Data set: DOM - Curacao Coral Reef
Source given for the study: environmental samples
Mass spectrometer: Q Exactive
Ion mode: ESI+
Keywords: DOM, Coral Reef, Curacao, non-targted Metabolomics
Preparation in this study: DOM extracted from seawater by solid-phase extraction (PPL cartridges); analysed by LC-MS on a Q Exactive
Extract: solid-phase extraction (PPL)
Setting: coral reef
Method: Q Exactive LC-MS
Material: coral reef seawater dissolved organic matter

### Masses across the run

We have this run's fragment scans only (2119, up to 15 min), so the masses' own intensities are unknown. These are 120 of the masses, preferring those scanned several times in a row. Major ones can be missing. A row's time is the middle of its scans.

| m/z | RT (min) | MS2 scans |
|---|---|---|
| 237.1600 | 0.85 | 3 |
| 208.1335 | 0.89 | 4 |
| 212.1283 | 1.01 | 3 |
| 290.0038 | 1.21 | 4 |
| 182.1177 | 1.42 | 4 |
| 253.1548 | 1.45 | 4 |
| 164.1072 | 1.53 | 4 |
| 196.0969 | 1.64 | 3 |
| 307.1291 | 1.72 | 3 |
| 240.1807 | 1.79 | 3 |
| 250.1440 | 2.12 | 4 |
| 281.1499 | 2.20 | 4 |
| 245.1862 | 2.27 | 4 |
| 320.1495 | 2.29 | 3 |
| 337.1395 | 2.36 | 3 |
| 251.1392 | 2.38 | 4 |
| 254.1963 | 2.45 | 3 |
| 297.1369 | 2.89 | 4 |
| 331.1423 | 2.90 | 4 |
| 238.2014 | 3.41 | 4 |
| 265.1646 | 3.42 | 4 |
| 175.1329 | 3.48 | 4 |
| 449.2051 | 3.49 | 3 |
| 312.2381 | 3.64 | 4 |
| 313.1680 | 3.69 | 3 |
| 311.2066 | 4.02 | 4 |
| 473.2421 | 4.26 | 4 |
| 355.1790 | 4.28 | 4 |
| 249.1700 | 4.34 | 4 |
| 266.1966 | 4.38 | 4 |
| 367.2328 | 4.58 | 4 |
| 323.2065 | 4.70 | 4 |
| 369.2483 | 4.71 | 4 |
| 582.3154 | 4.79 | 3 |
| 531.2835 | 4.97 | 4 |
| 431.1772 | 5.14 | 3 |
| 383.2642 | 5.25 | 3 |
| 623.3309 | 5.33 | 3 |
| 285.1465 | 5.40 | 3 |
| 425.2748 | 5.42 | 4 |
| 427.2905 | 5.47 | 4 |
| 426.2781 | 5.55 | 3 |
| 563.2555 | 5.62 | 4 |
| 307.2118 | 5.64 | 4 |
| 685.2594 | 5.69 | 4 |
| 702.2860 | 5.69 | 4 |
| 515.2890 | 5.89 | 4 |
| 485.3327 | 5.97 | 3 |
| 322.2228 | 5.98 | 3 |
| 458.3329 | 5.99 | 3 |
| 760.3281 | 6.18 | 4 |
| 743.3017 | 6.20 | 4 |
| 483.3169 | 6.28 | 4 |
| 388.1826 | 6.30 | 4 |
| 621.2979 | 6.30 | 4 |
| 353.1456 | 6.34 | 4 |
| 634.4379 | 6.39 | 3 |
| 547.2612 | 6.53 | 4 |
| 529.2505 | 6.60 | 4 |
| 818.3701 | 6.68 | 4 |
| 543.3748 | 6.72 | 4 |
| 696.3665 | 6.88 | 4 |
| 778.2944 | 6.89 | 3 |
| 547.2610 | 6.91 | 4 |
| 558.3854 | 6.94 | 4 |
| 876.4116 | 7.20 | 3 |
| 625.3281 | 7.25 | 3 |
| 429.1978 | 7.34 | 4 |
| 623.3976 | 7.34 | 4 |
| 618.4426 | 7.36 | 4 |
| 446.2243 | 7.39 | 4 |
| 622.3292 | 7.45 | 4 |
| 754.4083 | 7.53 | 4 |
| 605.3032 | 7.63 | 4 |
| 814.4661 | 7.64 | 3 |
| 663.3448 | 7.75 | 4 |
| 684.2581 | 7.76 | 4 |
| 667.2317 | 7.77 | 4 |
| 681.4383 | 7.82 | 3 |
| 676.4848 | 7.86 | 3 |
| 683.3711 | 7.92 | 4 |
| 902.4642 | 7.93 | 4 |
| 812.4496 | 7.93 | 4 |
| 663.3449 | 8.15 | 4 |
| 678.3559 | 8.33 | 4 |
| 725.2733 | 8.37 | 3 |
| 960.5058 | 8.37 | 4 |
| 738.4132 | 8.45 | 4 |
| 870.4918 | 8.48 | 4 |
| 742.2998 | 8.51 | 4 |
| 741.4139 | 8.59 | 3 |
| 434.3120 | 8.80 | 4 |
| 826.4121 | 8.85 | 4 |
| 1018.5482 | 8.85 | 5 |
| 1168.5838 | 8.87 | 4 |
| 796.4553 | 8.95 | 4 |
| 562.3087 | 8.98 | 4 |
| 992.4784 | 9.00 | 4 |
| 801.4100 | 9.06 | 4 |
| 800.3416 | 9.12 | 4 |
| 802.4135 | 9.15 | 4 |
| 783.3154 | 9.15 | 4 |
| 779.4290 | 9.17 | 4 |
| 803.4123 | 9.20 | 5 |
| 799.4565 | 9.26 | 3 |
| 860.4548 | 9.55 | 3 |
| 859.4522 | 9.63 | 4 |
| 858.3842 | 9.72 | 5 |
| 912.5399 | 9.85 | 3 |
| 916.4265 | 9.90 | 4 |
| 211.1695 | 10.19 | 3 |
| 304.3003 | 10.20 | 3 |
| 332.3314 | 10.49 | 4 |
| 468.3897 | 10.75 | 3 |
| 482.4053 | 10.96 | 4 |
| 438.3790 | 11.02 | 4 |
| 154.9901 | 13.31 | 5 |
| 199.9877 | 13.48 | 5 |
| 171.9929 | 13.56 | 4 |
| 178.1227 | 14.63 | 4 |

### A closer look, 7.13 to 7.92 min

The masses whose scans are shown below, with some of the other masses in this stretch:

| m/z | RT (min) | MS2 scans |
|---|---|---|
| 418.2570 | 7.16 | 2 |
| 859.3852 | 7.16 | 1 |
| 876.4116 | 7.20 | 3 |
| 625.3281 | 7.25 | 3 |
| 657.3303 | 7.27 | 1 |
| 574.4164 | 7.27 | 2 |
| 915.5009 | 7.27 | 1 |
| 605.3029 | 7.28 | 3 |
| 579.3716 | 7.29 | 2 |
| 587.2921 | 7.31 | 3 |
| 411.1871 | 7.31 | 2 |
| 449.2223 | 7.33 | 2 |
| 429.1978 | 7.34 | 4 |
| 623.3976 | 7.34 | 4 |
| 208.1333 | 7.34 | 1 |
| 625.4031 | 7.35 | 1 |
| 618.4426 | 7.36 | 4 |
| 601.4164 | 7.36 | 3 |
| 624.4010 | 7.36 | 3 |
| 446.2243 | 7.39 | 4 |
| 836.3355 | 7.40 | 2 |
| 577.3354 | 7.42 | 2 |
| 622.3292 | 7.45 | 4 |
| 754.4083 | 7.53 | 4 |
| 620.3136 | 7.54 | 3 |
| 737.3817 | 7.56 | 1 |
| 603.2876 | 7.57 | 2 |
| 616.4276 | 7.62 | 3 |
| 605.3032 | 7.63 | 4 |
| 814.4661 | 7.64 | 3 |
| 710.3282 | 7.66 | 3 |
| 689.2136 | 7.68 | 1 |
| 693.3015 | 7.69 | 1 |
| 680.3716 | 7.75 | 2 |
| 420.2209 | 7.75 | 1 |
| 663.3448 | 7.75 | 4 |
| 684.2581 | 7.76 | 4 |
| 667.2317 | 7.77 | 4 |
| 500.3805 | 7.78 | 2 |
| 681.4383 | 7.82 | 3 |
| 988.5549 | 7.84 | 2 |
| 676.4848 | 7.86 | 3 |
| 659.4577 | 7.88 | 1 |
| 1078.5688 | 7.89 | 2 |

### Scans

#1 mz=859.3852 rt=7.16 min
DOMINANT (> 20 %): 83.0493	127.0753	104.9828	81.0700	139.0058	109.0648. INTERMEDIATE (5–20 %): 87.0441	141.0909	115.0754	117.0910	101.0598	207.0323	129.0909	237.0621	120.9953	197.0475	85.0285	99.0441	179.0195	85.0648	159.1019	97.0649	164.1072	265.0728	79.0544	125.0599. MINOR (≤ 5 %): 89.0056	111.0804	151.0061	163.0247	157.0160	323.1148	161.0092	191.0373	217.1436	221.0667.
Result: Fragments with one fitting formula: 164.1072 C10H14NO+, 159.1019 C8H15O3+, 141.0909 C8H13O2+, 129.0909 C7H13O2+, 127.0753 C7H11O2+, 125.0599 C7H9O2+, 117.0910 C6H13O2+, 115.0754 C6H11O2+, 109.0648 C7H9O+, 101.0598 C5H9O2+, 99.0441 C5H7O2+, 97.0649 C6H9O+, 87.0441 C4H7O2+, 85.0648 C5H9O+, 85.0285 C4H5O2+, 83.0493 C5H7O+, 81.0700 C6H9+, 79.0544 C6H7+.

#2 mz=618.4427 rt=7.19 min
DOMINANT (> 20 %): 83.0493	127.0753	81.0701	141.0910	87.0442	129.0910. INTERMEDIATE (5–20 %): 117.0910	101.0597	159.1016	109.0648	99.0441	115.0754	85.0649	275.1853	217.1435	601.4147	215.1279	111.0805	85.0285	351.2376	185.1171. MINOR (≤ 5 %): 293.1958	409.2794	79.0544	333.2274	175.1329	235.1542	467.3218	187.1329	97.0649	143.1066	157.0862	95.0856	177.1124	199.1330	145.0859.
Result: C29H64NO12+; most likely C29H60O12 as [M+NH4]+. No structure assigned. Confidence 0.95.
Peak formulas, by exact mass: 79.0544 C6H7+ | 81.0701 C6H9+ | 83.0493 C5H7O+ | 85.0285 C4H5O2+ | 85.0649 C5H9O+ | 87.0442 C4H7O2+ | 99.0441 C5H7O2+ | 101.0597 C5H9O2+ | 109.0648 C7H9O+ | 111.0805 C7H11O+ | 115.0754 C6H11O2+ | 117.0910 C6H13O2+ | 127.0753 C7H11O2+ | 129.0910 C7H13O2+ | 141.0910 C8H13O2+ | 159.1016 C8H15O3+ | 185.1171 C10H17O3+ | 215.1279 C11H19O4+ | 217.1435 C11H21O4+ | 275.1853 C14H27O5+ | 293.1958 C14H29O6+ | 601.4147 C29H61O12+ loss of NH3

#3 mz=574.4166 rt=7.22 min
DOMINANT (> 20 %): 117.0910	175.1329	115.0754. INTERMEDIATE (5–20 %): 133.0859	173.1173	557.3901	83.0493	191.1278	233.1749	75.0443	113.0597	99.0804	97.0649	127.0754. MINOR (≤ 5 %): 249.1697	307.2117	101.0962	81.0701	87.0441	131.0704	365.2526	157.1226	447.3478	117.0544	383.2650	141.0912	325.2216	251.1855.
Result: C27H60NO11+; most likely C27H56O11 as [M+NH4]+. No structure assigned. Confidence 0.94.
Peak formulas, by exact mass: 75.0443 C3H7O2+ | 83.0493 C5H7O+ | 97.0649 C6H9O+ | 99.0804 C6H11O+ | 101.0962 C6H13O+ | 113.0597 C6H9O2+ | 115.0754 C6H11O2+ | 117.0910 C6H13O2+ | 127.0754 C7H11O2+ | 133.0859 C6H13O3+ | 173.1173 C9H17O3+ | 175.1329 C9H19O3+ | 191.1278 C9H19O4+ | 233.1749 C12H25O4+ | 249.1697 C12H25O5+ | 307.2117 C15H31O6+ | 557.3901 C27H57O11+ loss of NH3

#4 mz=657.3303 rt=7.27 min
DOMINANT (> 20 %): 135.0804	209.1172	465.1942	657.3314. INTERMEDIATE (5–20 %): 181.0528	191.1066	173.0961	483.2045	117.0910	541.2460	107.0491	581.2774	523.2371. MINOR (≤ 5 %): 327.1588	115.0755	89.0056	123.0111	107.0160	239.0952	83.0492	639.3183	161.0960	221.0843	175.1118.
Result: Formula candidates: C33H53O11S+ 0.70. Top candidate: [M+H]+ of C33H52O11S. Under C33H53O11S+: peaks explained: 581.2774 C30H45O9S+, 541.2460 C27H41O9S+, 523.2371 C27H39O8S+, 483.2045 C24H35O8S+, 465.1942 C24H33O7S+, 327.1588 C20H23O4+, 209.1172 C12H17O3+, 191.1066 C12H15O2+, 181.0528 C6H13O4S+, 173.0961 C12H13O+, 135.0804 C9H11O+, 123.0111 C3H7O3S+, 117.0910 C6H13O2+, 115.0755 C6H11O2+, 107.0491 C7H7O+, 89.0056 C3H5OS+.

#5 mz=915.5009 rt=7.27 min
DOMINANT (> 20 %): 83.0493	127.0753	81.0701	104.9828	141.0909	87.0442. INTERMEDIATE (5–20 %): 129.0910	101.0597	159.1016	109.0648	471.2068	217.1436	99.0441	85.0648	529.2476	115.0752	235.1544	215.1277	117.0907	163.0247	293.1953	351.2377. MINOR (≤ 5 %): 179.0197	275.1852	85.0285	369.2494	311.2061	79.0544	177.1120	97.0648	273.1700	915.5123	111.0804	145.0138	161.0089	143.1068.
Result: Fragments with one fitting formula: 159.1016 C8H15O3+, 141.0909 C8H13O2+, 129.0910 C7H13O2+, 127.0753 C7H11O2+, 117.0907 C6H13O2+, 115.0752 C6H11O2+, 109.0648 C7H9O+, 101.0597 C5H9O2+, 99.0441 C5H7O2+, 87.0442 C4H7O2+, 85.0648 C5H9O+, 83.0493 C5H7O+, 81.0701 C6H9+.

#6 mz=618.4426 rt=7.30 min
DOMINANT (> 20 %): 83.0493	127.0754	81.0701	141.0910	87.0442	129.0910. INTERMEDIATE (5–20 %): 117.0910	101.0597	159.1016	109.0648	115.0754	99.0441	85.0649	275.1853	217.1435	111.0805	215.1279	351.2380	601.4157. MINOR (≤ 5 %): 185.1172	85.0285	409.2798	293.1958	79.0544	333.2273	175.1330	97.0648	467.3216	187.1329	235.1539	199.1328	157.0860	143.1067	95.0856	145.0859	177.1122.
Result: C29H64NO12+; most likely C29H60O12 as [M+NH4]+. No structure assigned. Confidence 0.95.
Peak formulas, by exact mass: 81.0701 C6H9+ | 83.0493 C5H7O+ | 85.0285 C4H5O2+ | 85.0649 C5H9O+ | 87.0442 C4H7O2+ | 99.0441 C5H7O2+ | 101.0597 C5H9O2+ | 109.0648 C7H9O+ | 111.0805 C7H11O+ | 115.0754 C6H11O2+ | 117.0910 C6H13O2+ | 127.0754 C7H11O2+ | 129.0910 C7H13O2+ | 141.0910 C8H13O2+ | 159.1016 C8H15O3+ | 185.1172 C10H17O3+ | 215.1279 C11H19O4+ | 217.1435 C11H21O4+ | 275.1853 C14H27O5+ | 293.1958 C14H29O6+ | 601.4157 C29H61O12+ loss of NH3

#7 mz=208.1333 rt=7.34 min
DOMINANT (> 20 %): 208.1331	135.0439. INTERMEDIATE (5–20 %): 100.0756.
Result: Ion formula C12H18NO2+; adduct and structure open. Confidence 1.00. Likely class: Benzene and substituted derivatives.
Peak formulas, by exact mass: 100.0756 C5H10NO+ loss of C7H8O | 135.0439 C8H7O2+ loss of C4H11N | 208.1331 C12H18NO2+ (precursor)

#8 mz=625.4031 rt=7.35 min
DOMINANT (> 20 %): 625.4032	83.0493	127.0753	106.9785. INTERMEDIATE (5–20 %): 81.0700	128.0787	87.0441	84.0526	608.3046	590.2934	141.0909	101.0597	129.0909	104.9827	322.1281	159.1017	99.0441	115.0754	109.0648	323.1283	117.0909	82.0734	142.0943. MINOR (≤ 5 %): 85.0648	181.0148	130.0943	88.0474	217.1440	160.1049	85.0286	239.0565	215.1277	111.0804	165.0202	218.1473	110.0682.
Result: Fragments with one fitting formula: 159.1017 C8H15O3+, 141.0909 C8H13O2+, 129.0909 C7H13O2+, 127.0753 C7H11O2+, 117.0909 C6H13O2+, 115.0754 C6H11O2+, 109.0648 C7H9O+, 101.0597 C5H9O2+, 99.0441 C5H7O2+, 87.0441 C4H7O2+, 85.0648 C5H9O+, 85.0286 C4H5O2+, 83.0493 C5H7O+, 81.0700 C6H9+.

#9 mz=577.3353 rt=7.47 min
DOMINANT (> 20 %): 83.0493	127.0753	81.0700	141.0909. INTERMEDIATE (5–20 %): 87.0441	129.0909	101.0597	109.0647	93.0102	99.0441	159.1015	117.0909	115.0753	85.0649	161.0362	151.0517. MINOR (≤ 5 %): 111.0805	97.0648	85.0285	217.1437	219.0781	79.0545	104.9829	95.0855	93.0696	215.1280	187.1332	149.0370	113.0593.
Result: Formula candidates: C25H54O12P+ 0.17; C30H50NaO9+ 0.16. Fragments with one fitting formula: 159.1015 C8H15O3+, 141.0909 C8H13O2+, 129.0909 C7H13O2+, 127.0753 C7H11O2+, 117.0909 C6H13O2+, 115.0753 C6H11O2+, 109.0647 C7H9O+, 101.0597 C5H9O2+, 99.0441 C5H7O2+, 87.0441 C4H7O2+, 85.0649 C5H9O+, 83.0493 C5H7O+, 81.0700 C6H9+.

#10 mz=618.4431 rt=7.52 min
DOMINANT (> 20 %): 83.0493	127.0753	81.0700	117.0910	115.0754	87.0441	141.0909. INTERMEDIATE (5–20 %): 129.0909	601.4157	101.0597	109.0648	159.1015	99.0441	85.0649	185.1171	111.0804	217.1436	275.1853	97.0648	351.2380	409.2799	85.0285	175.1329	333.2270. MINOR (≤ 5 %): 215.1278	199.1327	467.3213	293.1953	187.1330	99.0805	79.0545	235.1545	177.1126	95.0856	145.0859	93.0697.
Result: C29H64NO12+; most likely C29H60O12 as [M+NH4]+. No structure assigned. Confidence 0.95.
Peak formulas, by exact mass: 81.0700 C6H9+ | 83.0493 C5H7O+ | 85.0285 C4H5O2+ | 85.0649 C5H9O+ | 87.0441 C4H7O2+ | 97.0648 C6H9O+ | 99.0441 C5H7O2+ | 101.0597 C5H9O2+ | 109.0648 C7H9O+ | 111.0804 C7H11O+ | 115.0754 C6H11O2+ | 117.0910 C6H13O2+ | 127.0753 C7H11O2+ | 129.0909 C7H13O2+ | 141.0909 C8H13O2+ | 159.1015 C8H15O3+ | 175.1329 C9H19O3+ | 185.1171 C10H17O3+ | 199.1327 C11H19O3+ | 215.1278 C11H19O4+ | 217.1436 C11H21O4+ | 275.1853 C14H27O5+ | 293.1953 C14H29O6+ | 333.2270 C17H33O6+ | 601.4157 C29H61O12+ loss of NH3

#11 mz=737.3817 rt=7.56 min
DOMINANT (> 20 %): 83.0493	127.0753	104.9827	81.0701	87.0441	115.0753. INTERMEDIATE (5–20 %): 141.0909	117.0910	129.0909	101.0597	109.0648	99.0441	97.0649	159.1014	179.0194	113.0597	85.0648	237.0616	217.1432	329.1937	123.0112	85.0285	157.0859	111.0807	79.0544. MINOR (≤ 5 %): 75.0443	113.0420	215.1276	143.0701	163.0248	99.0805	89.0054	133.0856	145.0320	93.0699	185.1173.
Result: Fragments with one fitting formula: 159.1014 C8H15O3+, 157.0859 C8H13O3+, 141.0909 C8H13O2+, 129.0909 C7H13O2+, 127.0753 C7H11O2+, 117.0910 C6H13O2+, 115.0753 C6H11O2+, 113.0597 C6H9O2+, 111.0807 C7H11O+, 109.0648 C7H9O+, 101.0597 C5H9O2+, 99.0441 C5H7O2+, 97.0649 C6H9O+, 87.0441 C4H7O2+, 85.0648 C5H9O+, 85.0285 C4H5O2+, 83.0493 C5H7O+, 81.0701 C6H9+, 79.0544 C6H7+.

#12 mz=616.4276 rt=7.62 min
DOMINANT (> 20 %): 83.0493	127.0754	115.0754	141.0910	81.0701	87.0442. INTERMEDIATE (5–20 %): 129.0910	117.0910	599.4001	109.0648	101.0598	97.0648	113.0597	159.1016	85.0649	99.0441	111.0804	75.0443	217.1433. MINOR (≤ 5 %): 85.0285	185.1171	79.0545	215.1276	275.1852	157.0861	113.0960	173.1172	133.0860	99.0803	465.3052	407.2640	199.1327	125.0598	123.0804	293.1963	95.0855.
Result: C29H62NO12+; most likely C29H58O12 as [M+NH4]+. No structure assigned. Confidence 0.95.
Peak formulas, by exact mass: 75.0443 C3H7O2+ | 79.0545 C6H7+ | 81.0701 C6H9+ | 83.0493 C5H7O+ | 85.0285 C4H5O2+ | 85.0649 C5H9O+ | 87.0442 C4H7O2+ | 97.0648 C6H9O+ | 99.0441 C5H7O2+ | 101.0598 C5H9O2+ | 109.0648 C7H9O+ | 111.0804 C7H11O+ | 113.0597 C6H9O2+ | 115.0754 C6H11O2+ | 117.0910 C6H13O2+ | 127.0754 C7H11O2+ | 129.0910 C7H13O2+ | 141.0910 C8H13O2+ | 159.1016 C8H15O3+ | 185.1171 C10H17O3+ | 215.1276 C11H19O4+ | 217.1433 C11H21O4+ | 275.1852 C14H27O5+ | 599.4001 C29H59O12+ loss of NH3

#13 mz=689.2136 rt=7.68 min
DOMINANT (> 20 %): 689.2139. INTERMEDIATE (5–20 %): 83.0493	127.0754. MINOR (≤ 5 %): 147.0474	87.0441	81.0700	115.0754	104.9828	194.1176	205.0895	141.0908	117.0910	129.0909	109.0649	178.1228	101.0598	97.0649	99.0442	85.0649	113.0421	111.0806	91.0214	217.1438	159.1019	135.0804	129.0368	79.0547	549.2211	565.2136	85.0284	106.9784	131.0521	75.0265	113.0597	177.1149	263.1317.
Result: Fragments with one fitting formula: 159.1019 C8H15O3+, 141.0908 C8H13O2+, 135.0804 C9H11O+, 129.0909 C7H13O2+, 127.0754 C7H11O2+, 117.0910 C6H13O2+, 115.0754 C6H11O2+, 113.0597 C6H9O2+, 111.0806 C7H11O+, 109.0649 C7H9O+, 101.0598 C5H9O2+, 99.0442 C5H7O2+, 97.0649 C6H9O+, 87.0441 C4H7O2+, 85.0649 C5H9O+, 85.0284 C4H5O2+, 83.0493 C5H7O+, 81.0700 C6H9+, 79.0547 C6H7+.

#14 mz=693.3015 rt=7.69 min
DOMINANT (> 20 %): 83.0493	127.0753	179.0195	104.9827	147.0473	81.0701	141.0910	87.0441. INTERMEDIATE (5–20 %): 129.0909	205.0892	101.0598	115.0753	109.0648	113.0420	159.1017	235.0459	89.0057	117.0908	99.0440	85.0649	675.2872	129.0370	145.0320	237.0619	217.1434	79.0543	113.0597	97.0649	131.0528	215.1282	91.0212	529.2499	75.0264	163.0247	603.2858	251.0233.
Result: Fragments with one fitting formula: 159.1017 C8H15O3+, 141.0910 C8H13O2+, 129.0909 C7H13O2+, 127.0753 C7H11O2+, 117.0908 C6H13O2+, 115.0753 C6H11O2+, 113.0597 C6H9O2+, 109.0648 C7H9O+, 101.0598 C5H9O2+, 99.0440 C5H7O2+, 97.0649 C6H9O+, 87.0441 C4H7O2+, 85.0649 C5H9O+, 83.0493 C5H7O+, 81.0701 C6H9+, 79.0543 C6H7+.

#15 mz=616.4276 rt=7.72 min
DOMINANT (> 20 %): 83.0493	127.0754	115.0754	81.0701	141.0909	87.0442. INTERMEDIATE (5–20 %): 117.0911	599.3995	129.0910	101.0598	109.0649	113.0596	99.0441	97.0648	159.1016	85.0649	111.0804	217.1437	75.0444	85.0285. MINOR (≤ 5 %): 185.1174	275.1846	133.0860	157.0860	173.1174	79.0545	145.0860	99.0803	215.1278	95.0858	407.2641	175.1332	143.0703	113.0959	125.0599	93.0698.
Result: C29H62NO12+; most likely C29H58O12 as [M+NH4]+. No structure assigned. Confidence 0.95.
Peak formulas, by exact mass: 75.0444 C3H7O2+ | 81.0701 C6H9+ | 83.0493 C5H7O+ | 85.0285 C4H5O2+ | 85.0649 C5H9O+ | 87.0442 C4H7O2+ | 97.0648 C6H9O+ | 99.0441 C5H7O2+ | 101.0598 C5H9O2+ | 109.0649 C7H9O+ | 111.0804 C7H11O+ | 113.0596 C6H9O2+ | 115.0754 C6H11O2+ | 117.0911 C6H13O2+ | 127.0754 C7H11O2+ | 129.0910 C7H13O2+ | 133.0860 C6H13O3+ | 141.0909 C8H13O2+ | 159.1016 C8H15O3+ | 185.1174 C10H17O3+ | 217.1437 C11H21O4+ | 275.1846 C14H27O5+ | 599.3995 C29H59O12+ loss of NH3

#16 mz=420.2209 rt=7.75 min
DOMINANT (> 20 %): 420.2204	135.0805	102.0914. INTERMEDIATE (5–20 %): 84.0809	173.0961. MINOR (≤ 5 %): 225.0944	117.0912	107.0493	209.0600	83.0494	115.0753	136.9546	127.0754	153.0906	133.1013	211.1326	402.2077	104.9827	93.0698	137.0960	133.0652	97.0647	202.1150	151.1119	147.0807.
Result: C23H34NO4S+; most likely C23H33NO4S as [M+H]+. No structure assigned. Confidence 0.76. Likely class: Benzene and substituted derivatives.
Peak formulas, by exact mass: 83.0494 C5H7O+ | 84.0809 C5H10N+ | 102.0914 C5H12NO+ | 107.0493 C7H7O+ | 115.0753 C6H11O2+ | 117.0912 C6H13O2+ | 127.0754 C7H11O2+ | 135.0805 C9H11O+ | 153.0906 C9H13O2+ | 173.0961 C12H13O+ | 209.0600 C14H9O2+ | 225.0944 C12H17O2S+ loss of C11H17NO2 | 420.2204 C23H34NO4S+ (precursor)

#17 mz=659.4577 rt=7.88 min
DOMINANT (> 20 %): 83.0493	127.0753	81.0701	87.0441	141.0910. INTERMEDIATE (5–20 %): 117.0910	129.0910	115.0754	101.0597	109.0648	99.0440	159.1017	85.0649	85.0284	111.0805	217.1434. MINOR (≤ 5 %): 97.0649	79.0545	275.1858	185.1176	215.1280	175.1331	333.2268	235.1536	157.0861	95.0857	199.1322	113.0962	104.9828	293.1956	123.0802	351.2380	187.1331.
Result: Ion formula probably C32H67O13+. Confidence 0.50.
Peak formulas, by exact mass: 79.0545 C6H7+ | 81.0701 C6H9+ | 83.0493 C5H7O+ | 85.0284 C4H5O2+ | 85.0649 C5H9O+ | 87.0441 C4H7O2+ | 97.0649 C6H9O+ | 99.0440 C5H7O2+ | 101.0597 C5H9O2+ | 109.0648 C7H9O+ | 111.0805 C7H11O+ | 115.0754 C6H11O2+ | 117.0910 C6H13O2+ | 127.0753 C7H11O2+ | 129.0910 C7H13O2+ | 141.0910 C8H13O2+ | 159.1017 C8H15O3+ | 217.1434 C11H21O4+

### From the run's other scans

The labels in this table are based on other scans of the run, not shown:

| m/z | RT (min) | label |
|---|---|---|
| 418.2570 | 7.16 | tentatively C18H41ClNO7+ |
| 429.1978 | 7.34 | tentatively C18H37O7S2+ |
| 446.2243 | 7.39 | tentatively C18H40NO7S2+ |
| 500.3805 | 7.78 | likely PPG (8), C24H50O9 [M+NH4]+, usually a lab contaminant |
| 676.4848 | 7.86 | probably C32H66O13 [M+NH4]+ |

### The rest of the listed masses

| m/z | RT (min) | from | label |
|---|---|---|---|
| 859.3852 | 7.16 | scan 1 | unassigned |
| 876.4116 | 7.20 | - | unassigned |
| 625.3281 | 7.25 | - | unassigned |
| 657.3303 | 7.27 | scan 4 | unassigned |
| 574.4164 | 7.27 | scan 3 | probably C27H56O11 [M+NH4]+ |
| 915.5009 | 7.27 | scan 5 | unassigned |
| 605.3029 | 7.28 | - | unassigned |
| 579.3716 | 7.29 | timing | probably [M+Na]+ of the molecule that gives 574.4164 (C27H56O11) |
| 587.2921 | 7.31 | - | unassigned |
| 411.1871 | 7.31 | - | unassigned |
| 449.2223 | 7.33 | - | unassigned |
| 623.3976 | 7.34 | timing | probably [M+Na]+ of the molecule that gives 618.4426 (C29H60O12) |
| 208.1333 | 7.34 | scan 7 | C12H18NO2+ |
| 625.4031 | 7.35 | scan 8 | unassigned |
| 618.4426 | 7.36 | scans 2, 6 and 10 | probably C29H60O12 [M+NH4]+ |
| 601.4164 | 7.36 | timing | probably [M+H]+ of the molecule that gives 618.4426 (C29H60O12) |
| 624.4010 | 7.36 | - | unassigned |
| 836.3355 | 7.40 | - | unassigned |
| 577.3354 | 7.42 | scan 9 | unassigned |
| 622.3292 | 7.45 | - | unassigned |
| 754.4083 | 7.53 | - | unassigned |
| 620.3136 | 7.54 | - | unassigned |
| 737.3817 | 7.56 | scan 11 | unassigned |
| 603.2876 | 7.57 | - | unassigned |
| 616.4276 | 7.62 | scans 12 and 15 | probably C29H58O12 [M+NH4]+ |
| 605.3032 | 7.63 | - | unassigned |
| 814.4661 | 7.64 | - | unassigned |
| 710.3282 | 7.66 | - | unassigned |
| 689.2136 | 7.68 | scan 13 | unassigned |
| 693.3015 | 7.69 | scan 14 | unassigned |
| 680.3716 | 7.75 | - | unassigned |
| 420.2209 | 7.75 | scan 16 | probably C23H33NO4S [M+H]+ |
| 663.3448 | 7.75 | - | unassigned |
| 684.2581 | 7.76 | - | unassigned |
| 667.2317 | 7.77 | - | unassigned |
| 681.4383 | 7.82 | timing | probably [M+Na]+ of the molecule that gives 676.4848 (C32H66O13) |
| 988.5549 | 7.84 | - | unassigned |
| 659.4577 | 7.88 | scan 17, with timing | probably [M+H]+ of the molecule that gives 676.4848 (C32H66O13) |
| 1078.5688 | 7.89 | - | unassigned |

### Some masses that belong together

- At 7.27 min, 2 masses probably come from one molecule, C27H56O11: 574.4164 [M+NH4]+ and 579.3716 [M+Na]+.
- At 7.36 min, 3 masses probably come from one molecule, C29H60O12: 618.4426 [M+NH4]+, 601.4164 [M+H]+ and 623.3976 [M+Na]+.
- At 7.86 min, 3 masses probably come from one molecule, C32H66O13: 676.4848 [M+NH4]+, 659.4577 [M+H]+ and 681.4383 [M+Na]+.